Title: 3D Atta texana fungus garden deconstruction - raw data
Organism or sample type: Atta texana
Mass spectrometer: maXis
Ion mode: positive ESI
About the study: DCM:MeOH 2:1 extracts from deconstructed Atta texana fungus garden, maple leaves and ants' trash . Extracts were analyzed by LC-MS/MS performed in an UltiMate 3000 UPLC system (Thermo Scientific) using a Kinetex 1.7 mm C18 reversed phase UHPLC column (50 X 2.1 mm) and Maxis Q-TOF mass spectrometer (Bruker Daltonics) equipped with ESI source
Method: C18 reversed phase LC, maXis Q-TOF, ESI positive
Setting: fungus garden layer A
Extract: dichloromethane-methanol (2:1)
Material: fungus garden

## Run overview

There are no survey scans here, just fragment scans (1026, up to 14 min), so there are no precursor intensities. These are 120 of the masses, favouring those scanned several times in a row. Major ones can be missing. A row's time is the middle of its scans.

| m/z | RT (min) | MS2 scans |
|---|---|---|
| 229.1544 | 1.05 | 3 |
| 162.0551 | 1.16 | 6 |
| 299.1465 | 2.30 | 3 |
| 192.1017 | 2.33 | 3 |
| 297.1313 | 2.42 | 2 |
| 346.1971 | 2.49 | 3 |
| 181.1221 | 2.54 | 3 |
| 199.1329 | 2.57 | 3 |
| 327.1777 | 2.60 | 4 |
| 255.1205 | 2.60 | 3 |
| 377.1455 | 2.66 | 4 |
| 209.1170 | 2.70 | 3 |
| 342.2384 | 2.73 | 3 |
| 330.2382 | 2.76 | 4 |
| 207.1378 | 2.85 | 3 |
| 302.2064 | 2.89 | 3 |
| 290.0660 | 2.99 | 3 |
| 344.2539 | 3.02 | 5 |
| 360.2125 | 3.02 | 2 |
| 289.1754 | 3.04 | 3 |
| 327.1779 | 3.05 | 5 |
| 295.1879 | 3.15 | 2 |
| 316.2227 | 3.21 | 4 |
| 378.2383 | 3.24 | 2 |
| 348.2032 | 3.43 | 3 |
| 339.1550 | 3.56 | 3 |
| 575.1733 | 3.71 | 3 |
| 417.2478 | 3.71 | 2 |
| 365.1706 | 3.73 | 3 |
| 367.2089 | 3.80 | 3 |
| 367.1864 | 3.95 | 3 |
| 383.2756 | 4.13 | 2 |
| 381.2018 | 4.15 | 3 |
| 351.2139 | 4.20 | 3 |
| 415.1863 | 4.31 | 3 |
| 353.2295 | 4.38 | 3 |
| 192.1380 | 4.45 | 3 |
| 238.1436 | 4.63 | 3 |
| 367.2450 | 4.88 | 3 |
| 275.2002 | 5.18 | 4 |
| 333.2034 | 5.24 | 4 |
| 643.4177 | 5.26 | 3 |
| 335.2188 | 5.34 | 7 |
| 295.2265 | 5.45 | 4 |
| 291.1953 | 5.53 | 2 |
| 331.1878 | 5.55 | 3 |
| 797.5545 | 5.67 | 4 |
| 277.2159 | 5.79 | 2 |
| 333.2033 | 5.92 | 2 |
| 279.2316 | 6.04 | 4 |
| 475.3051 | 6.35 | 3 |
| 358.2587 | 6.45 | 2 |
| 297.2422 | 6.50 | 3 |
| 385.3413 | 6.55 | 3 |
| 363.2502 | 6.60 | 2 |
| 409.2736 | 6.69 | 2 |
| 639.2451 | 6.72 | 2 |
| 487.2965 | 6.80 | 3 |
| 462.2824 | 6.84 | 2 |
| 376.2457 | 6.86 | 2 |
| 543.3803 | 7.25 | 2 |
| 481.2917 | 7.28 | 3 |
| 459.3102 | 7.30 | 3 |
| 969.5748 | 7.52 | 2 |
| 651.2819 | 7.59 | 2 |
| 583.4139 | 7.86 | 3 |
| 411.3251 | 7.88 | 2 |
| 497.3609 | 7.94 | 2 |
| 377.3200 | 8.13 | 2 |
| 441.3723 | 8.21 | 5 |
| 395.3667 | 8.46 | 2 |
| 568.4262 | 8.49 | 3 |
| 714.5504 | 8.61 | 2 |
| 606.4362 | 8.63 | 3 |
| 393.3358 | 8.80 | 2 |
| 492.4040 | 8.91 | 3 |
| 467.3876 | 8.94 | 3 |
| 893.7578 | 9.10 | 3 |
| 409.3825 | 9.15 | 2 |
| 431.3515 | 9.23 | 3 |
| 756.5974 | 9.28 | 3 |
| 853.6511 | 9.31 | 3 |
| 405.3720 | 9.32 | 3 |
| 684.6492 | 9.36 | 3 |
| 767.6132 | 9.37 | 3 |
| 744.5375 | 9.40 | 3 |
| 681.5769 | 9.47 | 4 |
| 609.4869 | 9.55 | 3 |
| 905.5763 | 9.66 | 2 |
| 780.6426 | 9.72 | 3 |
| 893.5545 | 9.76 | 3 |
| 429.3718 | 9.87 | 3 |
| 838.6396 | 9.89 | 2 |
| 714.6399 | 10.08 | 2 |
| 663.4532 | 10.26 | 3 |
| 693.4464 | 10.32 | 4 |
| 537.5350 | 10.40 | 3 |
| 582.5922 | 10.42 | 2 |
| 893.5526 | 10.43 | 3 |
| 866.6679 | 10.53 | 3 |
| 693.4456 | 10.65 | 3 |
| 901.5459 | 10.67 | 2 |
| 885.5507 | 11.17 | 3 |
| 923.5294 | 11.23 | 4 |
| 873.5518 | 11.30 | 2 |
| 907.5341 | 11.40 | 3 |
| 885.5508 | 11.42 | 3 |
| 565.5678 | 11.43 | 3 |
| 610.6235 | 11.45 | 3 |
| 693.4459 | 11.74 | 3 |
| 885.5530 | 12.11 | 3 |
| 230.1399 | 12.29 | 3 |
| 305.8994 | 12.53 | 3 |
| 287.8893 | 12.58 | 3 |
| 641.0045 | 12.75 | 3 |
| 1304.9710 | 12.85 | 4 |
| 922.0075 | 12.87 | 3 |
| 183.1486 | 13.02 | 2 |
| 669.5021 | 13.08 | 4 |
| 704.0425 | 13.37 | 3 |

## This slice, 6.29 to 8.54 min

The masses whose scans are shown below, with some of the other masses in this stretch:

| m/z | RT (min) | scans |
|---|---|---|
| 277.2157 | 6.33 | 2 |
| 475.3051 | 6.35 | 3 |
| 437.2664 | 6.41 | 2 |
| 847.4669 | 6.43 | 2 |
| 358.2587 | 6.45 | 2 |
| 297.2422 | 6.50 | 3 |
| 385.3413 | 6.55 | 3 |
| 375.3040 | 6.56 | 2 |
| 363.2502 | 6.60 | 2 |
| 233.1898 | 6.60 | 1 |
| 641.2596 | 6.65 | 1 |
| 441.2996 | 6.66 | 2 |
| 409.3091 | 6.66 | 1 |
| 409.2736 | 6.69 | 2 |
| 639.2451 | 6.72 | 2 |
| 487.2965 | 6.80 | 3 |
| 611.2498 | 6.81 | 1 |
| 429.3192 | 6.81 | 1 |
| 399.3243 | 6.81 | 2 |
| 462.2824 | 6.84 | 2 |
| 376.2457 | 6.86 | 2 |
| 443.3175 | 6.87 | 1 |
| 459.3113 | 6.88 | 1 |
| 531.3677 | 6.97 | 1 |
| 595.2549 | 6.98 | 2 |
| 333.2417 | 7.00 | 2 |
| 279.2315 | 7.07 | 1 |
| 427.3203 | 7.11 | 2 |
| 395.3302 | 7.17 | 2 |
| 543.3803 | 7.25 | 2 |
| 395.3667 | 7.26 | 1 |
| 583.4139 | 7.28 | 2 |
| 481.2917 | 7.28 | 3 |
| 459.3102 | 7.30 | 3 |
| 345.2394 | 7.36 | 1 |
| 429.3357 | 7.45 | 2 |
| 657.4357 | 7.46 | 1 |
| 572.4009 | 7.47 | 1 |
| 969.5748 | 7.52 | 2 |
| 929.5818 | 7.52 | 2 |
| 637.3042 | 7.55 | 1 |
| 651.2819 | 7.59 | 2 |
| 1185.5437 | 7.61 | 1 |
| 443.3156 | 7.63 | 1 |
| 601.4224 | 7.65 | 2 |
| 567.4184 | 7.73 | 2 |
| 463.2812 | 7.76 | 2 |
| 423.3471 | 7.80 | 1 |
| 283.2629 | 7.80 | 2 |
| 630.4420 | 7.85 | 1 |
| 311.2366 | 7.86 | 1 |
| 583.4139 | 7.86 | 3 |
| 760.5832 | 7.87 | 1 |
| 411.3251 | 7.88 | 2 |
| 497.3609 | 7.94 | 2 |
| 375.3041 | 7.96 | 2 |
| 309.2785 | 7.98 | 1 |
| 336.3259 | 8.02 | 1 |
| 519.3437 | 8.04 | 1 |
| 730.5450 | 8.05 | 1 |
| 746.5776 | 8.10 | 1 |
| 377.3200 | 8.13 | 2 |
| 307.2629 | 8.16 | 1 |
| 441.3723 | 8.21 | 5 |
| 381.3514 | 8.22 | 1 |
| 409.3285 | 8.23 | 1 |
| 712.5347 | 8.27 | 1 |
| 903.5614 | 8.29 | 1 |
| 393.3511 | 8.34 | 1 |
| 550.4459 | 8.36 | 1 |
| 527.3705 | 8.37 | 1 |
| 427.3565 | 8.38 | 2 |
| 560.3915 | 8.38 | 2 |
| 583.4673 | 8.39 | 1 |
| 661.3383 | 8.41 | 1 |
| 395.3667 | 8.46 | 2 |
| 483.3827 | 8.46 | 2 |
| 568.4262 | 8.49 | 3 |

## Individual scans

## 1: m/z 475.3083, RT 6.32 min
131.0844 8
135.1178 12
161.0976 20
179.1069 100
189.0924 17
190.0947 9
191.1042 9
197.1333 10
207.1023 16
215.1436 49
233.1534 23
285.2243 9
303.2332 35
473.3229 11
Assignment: Ion formula probably C28H43O6+. Confidence 0.80.
Peaks: 179.1069 C11H15O2+; 197.1333 C15H17+; 207.1023 C12H15O3+; 215.1436 C15H19O+; 233.1534 C15H21O2+; 303.2332 C20H31O2+

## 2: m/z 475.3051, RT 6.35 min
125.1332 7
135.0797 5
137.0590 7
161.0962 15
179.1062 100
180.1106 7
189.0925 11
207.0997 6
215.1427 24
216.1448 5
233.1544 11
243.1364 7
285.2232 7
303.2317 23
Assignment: Ion formula probably C28H43O6+. Confidence 0.80.
Peaks: 125.1332 C9H17+; 135.0797 C9H11O+; 137.0590 C8H9O2+; 161.0962 C11H13O+; 179.1062 C11H15O2+; 215.1427 C15H19O+; 233.1544 C15H21O2+; 303.2317 C20H31O2+

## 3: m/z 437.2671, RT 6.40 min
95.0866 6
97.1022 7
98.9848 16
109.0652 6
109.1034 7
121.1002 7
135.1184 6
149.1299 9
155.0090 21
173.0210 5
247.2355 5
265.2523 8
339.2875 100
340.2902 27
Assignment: Probably LPA 18:1, C21H41O7P, as [M+H]+. A better scan would help confirm this. Confidence 0.83.
Peaks: 98.9848 H4O4P+; 109.0652 C7H9O+; 121.1002 C9H13+; 173.0210 C3H10O6P+; 265.2523 C18H33O+; 339.2875 C21H39O3+

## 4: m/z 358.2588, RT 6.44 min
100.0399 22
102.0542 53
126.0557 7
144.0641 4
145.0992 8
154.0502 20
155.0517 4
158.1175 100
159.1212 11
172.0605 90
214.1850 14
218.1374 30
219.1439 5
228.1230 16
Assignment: C19H36NO5+; most likely C19H35NO5 as [M+H]+. No structure assigned. Confidence 0.86. Class: Carboxylic acids and derivatives.
Peaks: 100.0399 C4H6NO2+; 102.0542 C4H8NO2+; 126.0557 C6H8NO2+; 154.0502 C7H8NO3+; 158.1175 C8H16NO2+; 172.0605 C7H10NO4+; 218.1374 C10H20NO4+; 228.1230 C11H18NO4+

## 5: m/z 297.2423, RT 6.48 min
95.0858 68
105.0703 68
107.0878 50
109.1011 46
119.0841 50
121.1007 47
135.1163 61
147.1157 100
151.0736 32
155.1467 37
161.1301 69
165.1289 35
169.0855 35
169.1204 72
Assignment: Ion formula C18H33O3+; adduct and structure open. A better scan would help confirm this.

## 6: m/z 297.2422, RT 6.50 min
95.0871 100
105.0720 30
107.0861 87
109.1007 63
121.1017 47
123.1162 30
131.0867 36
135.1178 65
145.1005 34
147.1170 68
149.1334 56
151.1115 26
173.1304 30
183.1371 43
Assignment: Ion formula C18H33O3+; adduct and structure open.

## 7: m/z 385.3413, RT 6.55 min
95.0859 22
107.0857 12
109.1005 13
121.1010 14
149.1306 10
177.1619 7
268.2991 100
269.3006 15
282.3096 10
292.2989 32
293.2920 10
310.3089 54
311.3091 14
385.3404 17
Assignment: Ion formula probably C22H45N2O3+. A better scan would help confirm this. Confidence 0.82.
Peaks: 95.0859 C7H11+; 107.0857 C8H11+; 109.1005 C8H13+; 121.1010 C9H13+; 268.2991 C18H38N+; 292.2989 C20H38N+; 310.3089 C20H40NO+; 385.3404 C22H45N2O3+ (precursor)

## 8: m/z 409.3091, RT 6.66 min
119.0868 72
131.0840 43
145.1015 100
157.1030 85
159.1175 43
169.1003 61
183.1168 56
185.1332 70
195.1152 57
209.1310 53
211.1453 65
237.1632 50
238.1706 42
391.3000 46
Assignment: Ion formula probably C28H41O2+.

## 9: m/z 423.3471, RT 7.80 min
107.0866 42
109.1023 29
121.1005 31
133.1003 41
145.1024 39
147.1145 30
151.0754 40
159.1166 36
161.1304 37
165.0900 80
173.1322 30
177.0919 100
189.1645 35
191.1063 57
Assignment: By mass alone: 173.1322 C13H17+, 159.1166 C12H15+, 121.1005 C9H13+. No formula scored well. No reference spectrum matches.

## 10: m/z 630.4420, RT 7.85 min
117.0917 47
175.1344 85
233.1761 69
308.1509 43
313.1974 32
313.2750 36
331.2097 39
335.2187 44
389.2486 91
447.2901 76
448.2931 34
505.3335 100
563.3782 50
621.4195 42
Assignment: By mass alone: 117.0917 C6H13O2+. No formula scored well. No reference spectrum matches.

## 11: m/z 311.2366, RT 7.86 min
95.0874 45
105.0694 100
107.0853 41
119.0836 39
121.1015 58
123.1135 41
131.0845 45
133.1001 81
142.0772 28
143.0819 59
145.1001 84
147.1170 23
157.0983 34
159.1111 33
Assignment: Ion formula probably C22H31O+.

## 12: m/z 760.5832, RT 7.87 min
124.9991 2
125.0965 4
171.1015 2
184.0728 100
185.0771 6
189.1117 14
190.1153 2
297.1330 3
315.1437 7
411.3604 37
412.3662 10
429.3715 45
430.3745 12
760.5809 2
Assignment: phosphatidylcholine; PC 34:1; C42H82NO8P; [M+H]+.
Peaks: 184.0728 C5H15NO4P+; 189.1117 C9H17O4+; 411.3604 C29H47O+; 760.5809 C42H83NO8P+ (precursor)

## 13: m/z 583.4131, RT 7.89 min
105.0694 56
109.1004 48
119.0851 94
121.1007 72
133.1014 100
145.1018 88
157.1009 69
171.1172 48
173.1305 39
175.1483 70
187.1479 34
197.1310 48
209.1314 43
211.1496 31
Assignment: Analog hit: Antheraxanthin | CC(C=CC=C(C)C=CC1=C(C)CC(O)CC1(C)C)=CC=CC=C(C)C=CC=C(C)C=CC12OC1(C)CC(O)CC2(C)C | [M+H]+ | delta -2.0157 | -H2. Ion C40H55O3+, neutral C40H54O3. Suggests two fewer hydrogens (one more ring or double bond). The scaffold is a hypothesis.
Peaks: 105.0694 C8H9+; 109.1004 C8H13+; 119.0851 C9H11+; 121.1007 C9H13+; 145.1018 C11H13+; 157.1009 C12H13+; 171.1172 C13H15+; 175.1483 C13H19+; 187.1479 C14H19+; 209.1314 C16H17+

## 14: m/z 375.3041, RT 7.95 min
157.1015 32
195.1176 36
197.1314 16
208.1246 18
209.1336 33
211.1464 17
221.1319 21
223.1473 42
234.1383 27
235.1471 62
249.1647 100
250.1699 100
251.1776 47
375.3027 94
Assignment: Ion formula probably C28H39+. This ion alone may not settle the call. Confidence 0.77.
Peaks: 157.1015 C12H13+; 195.1176 C15H15+; 197.1314 C15H17+; 208.1246 C16H16+•; 221.1319 C17H17+; 223.1473 C17H19+; 235.1471 C18H19+; 249.1647 C19H21+; 375.3027 C28H39+ (precursor)

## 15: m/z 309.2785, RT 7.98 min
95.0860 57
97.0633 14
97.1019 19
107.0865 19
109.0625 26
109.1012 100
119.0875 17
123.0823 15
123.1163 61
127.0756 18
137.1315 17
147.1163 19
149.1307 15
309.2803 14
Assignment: Ion formula C20H37O2+; adduct and structure open. Confidence 0.99.
Peaks: 95.0860 C7H11+; 97.1019 C7H13+; 109.1012 C8H13+; 123.1163 C9H15+; 127.0756 C7H11O2+; 137.1315 C10H17+; 147.1163 C11H15+; 309.2803 C20H37O2+ (precursor)

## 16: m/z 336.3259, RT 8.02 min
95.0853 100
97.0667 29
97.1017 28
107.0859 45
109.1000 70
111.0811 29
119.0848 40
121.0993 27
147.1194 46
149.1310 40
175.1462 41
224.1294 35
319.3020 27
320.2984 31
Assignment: Ion formula C22H42NO+; adduct and structure open. A better scan would help confirm this.

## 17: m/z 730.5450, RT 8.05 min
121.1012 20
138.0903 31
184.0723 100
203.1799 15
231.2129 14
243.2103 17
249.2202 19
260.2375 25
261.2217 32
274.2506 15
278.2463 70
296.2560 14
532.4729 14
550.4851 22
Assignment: By mass alone: 121.1012 C9H13+. No formula scored well. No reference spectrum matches.

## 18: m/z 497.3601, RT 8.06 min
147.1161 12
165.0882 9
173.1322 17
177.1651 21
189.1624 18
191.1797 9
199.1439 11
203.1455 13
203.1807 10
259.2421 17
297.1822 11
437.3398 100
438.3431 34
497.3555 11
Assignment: Ion formula probably C30H50NaO4+. Confidence 0.53.
Peaks: 147.1161 C11H15+; 165.0882 C8H14NaO2+; 173.1322 C13H17+; 191.1797 C14H23+; 259.2421 C19H31+; 297.1822 C18H26NaO2+; 437.3398 C28H46NaO2+; 497.3555 C30H50NaO4+ (precursor)
Possible structures for C30H50O4 [M+Na]+ (probability): 0.12 CC(=O)OC1CC2C(CC=C3CC(O)CCC32C)C2CCC(C(C)CC(O)C(C)C(C)C)C12C; 0.88 other

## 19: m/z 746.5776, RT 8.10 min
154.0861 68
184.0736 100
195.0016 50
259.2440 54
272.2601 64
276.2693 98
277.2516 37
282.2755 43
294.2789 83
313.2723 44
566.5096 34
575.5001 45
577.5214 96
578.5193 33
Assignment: By mass alone: 154.0861 C8H12NO2+. No formula scored well. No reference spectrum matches.

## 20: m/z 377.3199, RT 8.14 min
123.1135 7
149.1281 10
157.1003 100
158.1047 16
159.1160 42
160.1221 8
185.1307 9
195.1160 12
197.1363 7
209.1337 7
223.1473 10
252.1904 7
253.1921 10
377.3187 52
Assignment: Ion formula C28H41+; adduct and structure open. This ion alone may not settle the call. Confidence 0.98.
Peaks: 157.1003 C12H13+; 159.1160 C12H15+; 195.1160 C15H15+; 223.1473 C17H19+; 377.3187 C28H41+ (precursor)

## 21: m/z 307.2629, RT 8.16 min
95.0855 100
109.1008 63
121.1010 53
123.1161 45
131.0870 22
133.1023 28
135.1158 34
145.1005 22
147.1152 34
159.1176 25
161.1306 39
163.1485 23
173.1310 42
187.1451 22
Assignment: Ion formula C20H35O2+; adduct and structure open. Confidence 1.00.
Peaks: 95.0855 C7H11+; 109.1008 C8H13+; 121.1010 C9H13+; 123.1161 C9H15+; 135.1158 C10H15+; 145.1005 C11H13+; 159.1176 C12H15+; 163.1485 C12H19+

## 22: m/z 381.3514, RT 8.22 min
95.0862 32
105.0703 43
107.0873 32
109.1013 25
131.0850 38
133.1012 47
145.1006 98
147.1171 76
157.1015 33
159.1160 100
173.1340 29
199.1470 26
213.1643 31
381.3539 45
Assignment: Ion formula C28H45+; adduct and structure open. Confidence 0.97. Class: Steroids and steroid derivatives.
Peaks: 95.0862 C7H11+; 105.0703 C8H9+; 109.1013 C8H13+; 131.0850 C10H11+; 145.1006 C11H13+; 147.1171 C11H15+; 157.1015 C12H13+; 159.1160 C12H15+; 199.1470 C15H19+; 213.1643 C16H21+; 381.3539 C28H45+ (precursor)

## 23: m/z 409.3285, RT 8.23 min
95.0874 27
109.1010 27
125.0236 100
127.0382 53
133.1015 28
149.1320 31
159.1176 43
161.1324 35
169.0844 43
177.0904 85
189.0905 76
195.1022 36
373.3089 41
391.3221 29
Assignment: Losses from the precursor: 2 H2O to 373.3089. By mass alone: 161.1324 C12H17+, 149.1320 C11H17+, 125.0236 C6H5O3+, 109.1010 C8H13+. No formula scored well. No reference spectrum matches.

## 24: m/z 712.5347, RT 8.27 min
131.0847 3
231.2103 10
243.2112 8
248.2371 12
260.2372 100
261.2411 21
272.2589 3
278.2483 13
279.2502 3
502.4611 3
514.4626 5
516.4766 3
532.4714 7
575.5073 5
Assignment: A weak lead: HexCer 34:3;O3, C40H73NO9, [M+H]+. Confidence 0.59.
Peaks: 231.2103 C17H27+; 243.2112 C18H27+; 248.2371 C17H30N+; 260.2372 C18H30N+; 278.2483 C18H32NO+; 514.4626 C34H60NO2+; 532.4714 C34H62NO3+

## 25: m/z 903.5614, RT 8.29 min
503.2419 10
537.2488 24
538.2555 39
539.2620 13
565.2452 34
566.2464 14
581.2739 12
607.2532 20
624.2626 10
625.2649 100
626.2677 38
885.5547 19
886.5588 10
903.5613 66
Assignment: C55H75N4O7+; most likely C55H74N4O7 as [M+H]+. No structure assigned. A better scan would help confirm this. Confidence 0.73.
Peaks: 537.2488 C32H33N4O4+; 565.2452 C33H33N4O5+; 581.2739 C34H37N4O5+; 607.2532 C35H35N4O6+; 625.2649 C35H37N4O7+; 885.5547 C55H73N4O6+; 903.5613 C55H75N4O7+ (precursor)

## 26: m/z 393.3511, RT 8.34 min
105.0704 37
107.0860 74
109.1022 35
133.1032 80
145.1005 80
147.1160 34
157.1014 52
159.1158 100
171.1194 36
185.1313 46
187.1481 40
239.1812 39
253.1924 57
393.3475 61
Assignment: By mass alone: 159.1158 C12H15+, 157.1014 C12H13+, 147.1160 C11H15+, 145.1005 C11H13+, 107.0860 C8H11+, 105.0704 C8H9+. No formula scored well. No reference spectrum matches.

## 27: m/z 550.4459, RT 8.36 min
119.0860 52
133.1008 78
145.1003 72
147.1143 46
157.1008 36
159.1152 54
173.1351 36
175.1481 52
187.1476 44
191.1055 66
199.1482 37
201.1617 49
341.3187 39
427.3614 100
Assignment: Ion formula probably C33H60NO5+. A better scan would help confirm this.

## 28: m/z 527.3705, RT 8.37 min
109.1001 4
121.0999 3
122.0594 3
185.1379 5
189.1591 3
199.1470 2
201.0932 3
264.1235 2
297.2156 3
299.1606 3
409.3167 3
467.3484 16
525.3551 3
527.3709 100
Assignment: Ion formula probably C31H52NaO5+.

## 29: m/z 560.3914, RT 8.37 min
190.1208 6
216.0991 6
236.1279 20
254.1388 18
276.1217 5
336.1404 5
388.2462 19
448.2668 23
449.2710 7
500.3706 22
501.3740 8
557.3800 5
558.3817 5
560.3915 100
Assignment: C31H55NNaO6+; most likely C31H55NO6 as [M+Na]+. No structure assigned. Confidence 0.82.
Peaks: 190.1208 C10H17NNaO+; 216.0991 C11H15NNaO2+; 236.1279 C13H18NO3+; 254.1388 C13H20NO4+; 336.1404 C15H23NNaO6+; 388.2462 C21H35NNaO4+; 448.2668 C23H39NNaO6+; 500.3706 C29H51NNaO4+; 560.3915 C31H55NNaO6+ (precursor)

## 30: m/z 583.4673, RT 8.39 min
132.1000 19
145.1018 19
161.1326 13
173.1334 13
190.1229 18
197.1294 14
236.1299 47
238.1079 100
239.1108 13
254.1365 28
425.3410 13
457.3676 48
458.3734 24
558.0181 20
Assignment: By mass alone: 161.1326 C12H17+, 145.1018 C11H13+. No formula scored well. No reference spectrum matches.

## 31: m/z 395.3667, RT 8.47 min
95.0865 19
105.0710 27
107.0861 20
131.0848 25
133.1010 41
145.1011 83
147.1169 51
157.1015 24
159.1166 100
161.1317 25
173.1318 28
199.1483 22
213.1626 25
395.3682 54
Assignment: Ion formula probably C29H47+. Confidence 0.88. Class: Steroids and steroid derivatives.
Peaks: 107.0861 C8H11+; 131.0848 C10H11+; 145.1011 C11H13+; 147.1169 C11H15+; 157.1015 C12H13+; 159.1166 C12H15+; 161.1317 C12H17+; 173.1318 C13H17+; 199.1483 C15H19+; 213.1626 C16H21+; 395.3682 C29H47+ (precursor)
Possible structures (probability): 0.19 Ikshusterol, CCC(CCC(C)C1CCC2C3C(O)C=C4CC(O)CCC4(C)C3CCC12C)C(C)C as [M+H-2H2O]+; 0.04 Stigmast-4-ene-3,6-diol, CCC(CCC(C)C1CCC2C3CC(O)C4=CC(O)CCC4(C)C3CCC12C)C(C)C as [M+H-2H2O]+; 0.04 CCC(CCC(C)C1CCC2C3C=CC4=CC=CCC4(C)C3CCC12C)C(C)C as [M+H]+; 0.73 other

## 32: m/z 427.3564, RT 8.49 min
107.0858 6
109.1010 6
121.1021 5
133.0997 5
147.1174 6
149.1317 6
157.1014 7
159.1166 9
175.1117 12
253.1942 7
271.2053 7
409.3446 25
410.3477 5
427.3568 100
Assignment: C29H47O2+; most likely C29H46O2 as [M+H]+. No structure assigned. Confidence 0.79. Class: Steroids and steroid derivatives.
Peaks: 107.0858 C8H11+; 109.1010 C8H13+; 147.1174 C11H15+; 149.1317 C11H17+; 157.1014 C12H13+; 159.1166 C12H15+; 175.1117 C12H15O+; 253.1942 C19H25+; 271.2053 C19H27O+; 409.3446 C29H45O+; 427.3568 C29H47O2+ (precursor)

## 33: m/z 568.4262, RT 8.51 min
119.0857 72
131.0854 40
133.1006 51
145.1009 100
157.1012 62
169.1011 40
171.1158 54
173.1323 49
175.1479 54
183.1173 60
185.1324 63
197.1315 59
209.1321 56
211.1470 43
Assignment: By mass alone: 173.1323 C13H17+, 171.1158 C13H15+, 169.1011 C13H13+, 157.1012 C12H13+, 145.1009 C11H13+, 131.0854 C10H11+, 119.0857 C9H11+. No formula scored well. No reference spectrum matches.

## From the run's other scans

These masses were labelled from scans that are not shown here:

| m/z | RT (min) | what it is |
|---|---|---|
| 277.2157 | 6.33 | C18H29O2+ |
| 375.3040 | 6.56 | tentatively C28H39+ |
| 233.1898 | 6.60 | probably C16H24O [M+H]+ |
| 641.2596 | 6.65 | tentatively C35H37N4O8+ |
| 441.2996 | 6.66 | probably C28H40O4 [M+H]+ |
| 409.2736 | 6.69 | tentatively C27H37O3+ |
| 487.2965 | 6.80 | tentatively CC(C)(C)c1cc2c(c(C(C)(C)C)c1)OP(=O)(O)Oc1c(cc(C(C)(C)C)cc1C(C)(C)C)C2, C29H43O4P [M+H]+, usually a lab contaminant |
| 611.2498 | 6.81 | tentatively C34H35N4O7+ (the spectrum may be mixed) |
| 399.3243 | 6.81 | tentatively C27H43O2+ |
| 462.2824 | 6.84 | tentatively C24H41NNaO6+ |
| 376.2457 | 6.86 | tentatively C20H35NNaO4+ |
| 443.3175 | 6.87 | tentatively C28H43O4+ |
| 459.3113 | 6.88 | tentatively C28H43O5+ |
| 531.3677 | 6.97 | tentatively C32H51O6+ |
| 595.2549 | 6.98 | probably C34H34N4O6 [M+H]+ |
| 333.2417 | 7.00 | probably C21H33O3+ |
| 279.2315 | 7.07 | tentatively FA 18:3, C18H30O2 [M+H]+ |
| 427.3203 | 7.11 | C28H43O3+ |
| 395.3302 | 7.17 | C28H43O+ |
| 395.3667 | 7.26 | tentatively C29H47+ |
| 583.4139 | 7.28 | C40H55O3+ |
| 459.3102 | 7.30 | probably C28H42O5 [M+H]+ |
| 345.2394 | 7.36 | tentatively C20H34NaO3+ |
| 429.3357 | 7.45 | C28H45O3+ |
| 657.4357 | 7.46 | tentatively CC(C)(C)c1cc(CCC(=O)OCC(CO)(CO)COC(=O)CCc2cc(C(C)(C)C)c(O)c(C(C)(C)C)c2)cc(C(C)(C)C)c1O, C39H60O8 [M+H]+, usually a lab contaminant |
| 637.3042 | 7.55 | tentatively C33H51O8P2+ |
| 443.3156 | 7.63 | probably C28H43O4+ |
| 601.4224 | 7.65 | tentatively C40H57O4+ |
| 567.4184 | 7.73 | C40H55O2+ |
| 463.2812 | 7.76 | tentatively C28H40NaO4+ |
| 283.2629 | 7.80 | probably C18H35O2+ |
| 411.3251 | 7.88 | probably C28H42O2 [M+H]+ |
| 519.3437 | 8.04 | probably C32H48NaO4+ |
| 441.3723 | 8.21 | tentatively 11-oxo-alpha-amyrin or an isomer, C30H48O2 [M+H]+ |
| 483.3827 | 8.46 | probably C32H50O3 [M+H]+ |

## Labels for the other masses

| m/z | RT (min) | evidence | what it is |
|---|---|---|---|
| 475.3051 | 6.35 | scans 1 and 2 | tentatively C28H43O6+ |
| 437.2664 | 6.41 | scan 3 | likely LPA 18:1, C21H41O7P [M+H]+ |
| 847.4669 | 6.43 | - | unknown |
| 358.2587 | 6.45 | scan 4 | probably C19H35NO5 [M+H]+ |
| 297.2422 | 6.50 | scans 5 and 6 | probably C18H33O3+ |
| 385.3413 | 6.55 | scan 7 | tentatively C22H45N2O3+ |
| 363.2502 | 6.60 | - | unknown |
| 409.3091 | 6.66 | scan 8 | tentatively C28H41O2+ |
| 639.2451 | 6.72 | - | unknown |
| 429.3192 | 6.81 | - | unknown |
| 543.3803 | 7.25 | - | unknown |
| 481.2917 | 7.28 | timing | probably [M+Na]+ of the molecule that gives 459.3102 (C28H42O5) |
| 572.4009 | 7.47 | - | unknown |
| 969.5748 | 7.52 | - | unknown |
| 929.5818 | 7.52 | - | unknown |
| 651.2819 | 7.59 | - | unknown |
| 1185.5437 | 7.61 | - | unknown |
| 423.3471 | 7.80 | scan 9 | unknown |
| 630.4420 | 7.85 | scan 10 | unknown |
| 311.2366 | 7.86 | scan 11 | tentatively C22H31O+ |
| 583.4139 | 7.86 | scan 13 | probably C40H54O3 [M+H]+ |
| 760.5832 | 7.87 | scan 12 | PC 34:1, C42H82NO8P [M+H]+ |
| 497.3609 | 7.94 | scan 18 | tentatively C30H50NaO4+ |
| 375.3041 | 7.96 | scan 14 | tentatively C28H39+ |
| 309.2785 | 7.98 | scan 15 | C20H37O2+ |
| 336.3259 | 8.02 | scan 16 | probably C22H42NO+ |
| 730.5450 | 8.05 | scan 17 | unknown |
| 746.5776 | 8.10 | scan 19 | unknown |
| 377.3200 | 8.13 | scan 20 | probably C28H41+ |
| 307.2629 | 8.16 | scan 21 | C20H35O2+ |
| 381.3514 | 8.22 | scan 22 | C28H45+ |
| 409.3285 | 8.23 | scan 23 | unknown |
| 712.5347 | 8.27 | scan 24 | tentatively HexCer 34:3;O3, C40H73NO9 [M+H]+ |
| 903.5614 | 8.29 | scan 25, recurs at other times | probably C55H74N4O7 [M+H]+ (perhaps background, or a peak's tail) |
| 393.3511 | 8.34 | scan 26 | unknown |
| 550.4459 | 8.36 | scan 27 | tentatively C33H60NO5+ |
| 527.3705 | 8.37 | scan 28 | tentatively C31H52NaO5+ |
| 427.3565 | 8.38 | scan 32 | probably C29H46O2 [M+H]+ |
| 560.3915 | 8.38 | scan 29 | probably C31H55NO6 [M+Na]+ |
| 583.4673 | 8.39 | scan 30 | unknown |
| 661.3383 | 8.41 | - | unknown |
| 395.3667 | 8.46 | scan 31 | tentatively C29H47+ |
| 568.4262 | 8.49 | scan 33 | unknown |

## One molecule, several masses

- At 7.30 min, 2 masses probably come from one molecule, C28H42O5: 459.3102 [M+H]+ and 481.2917 [M+Na]+.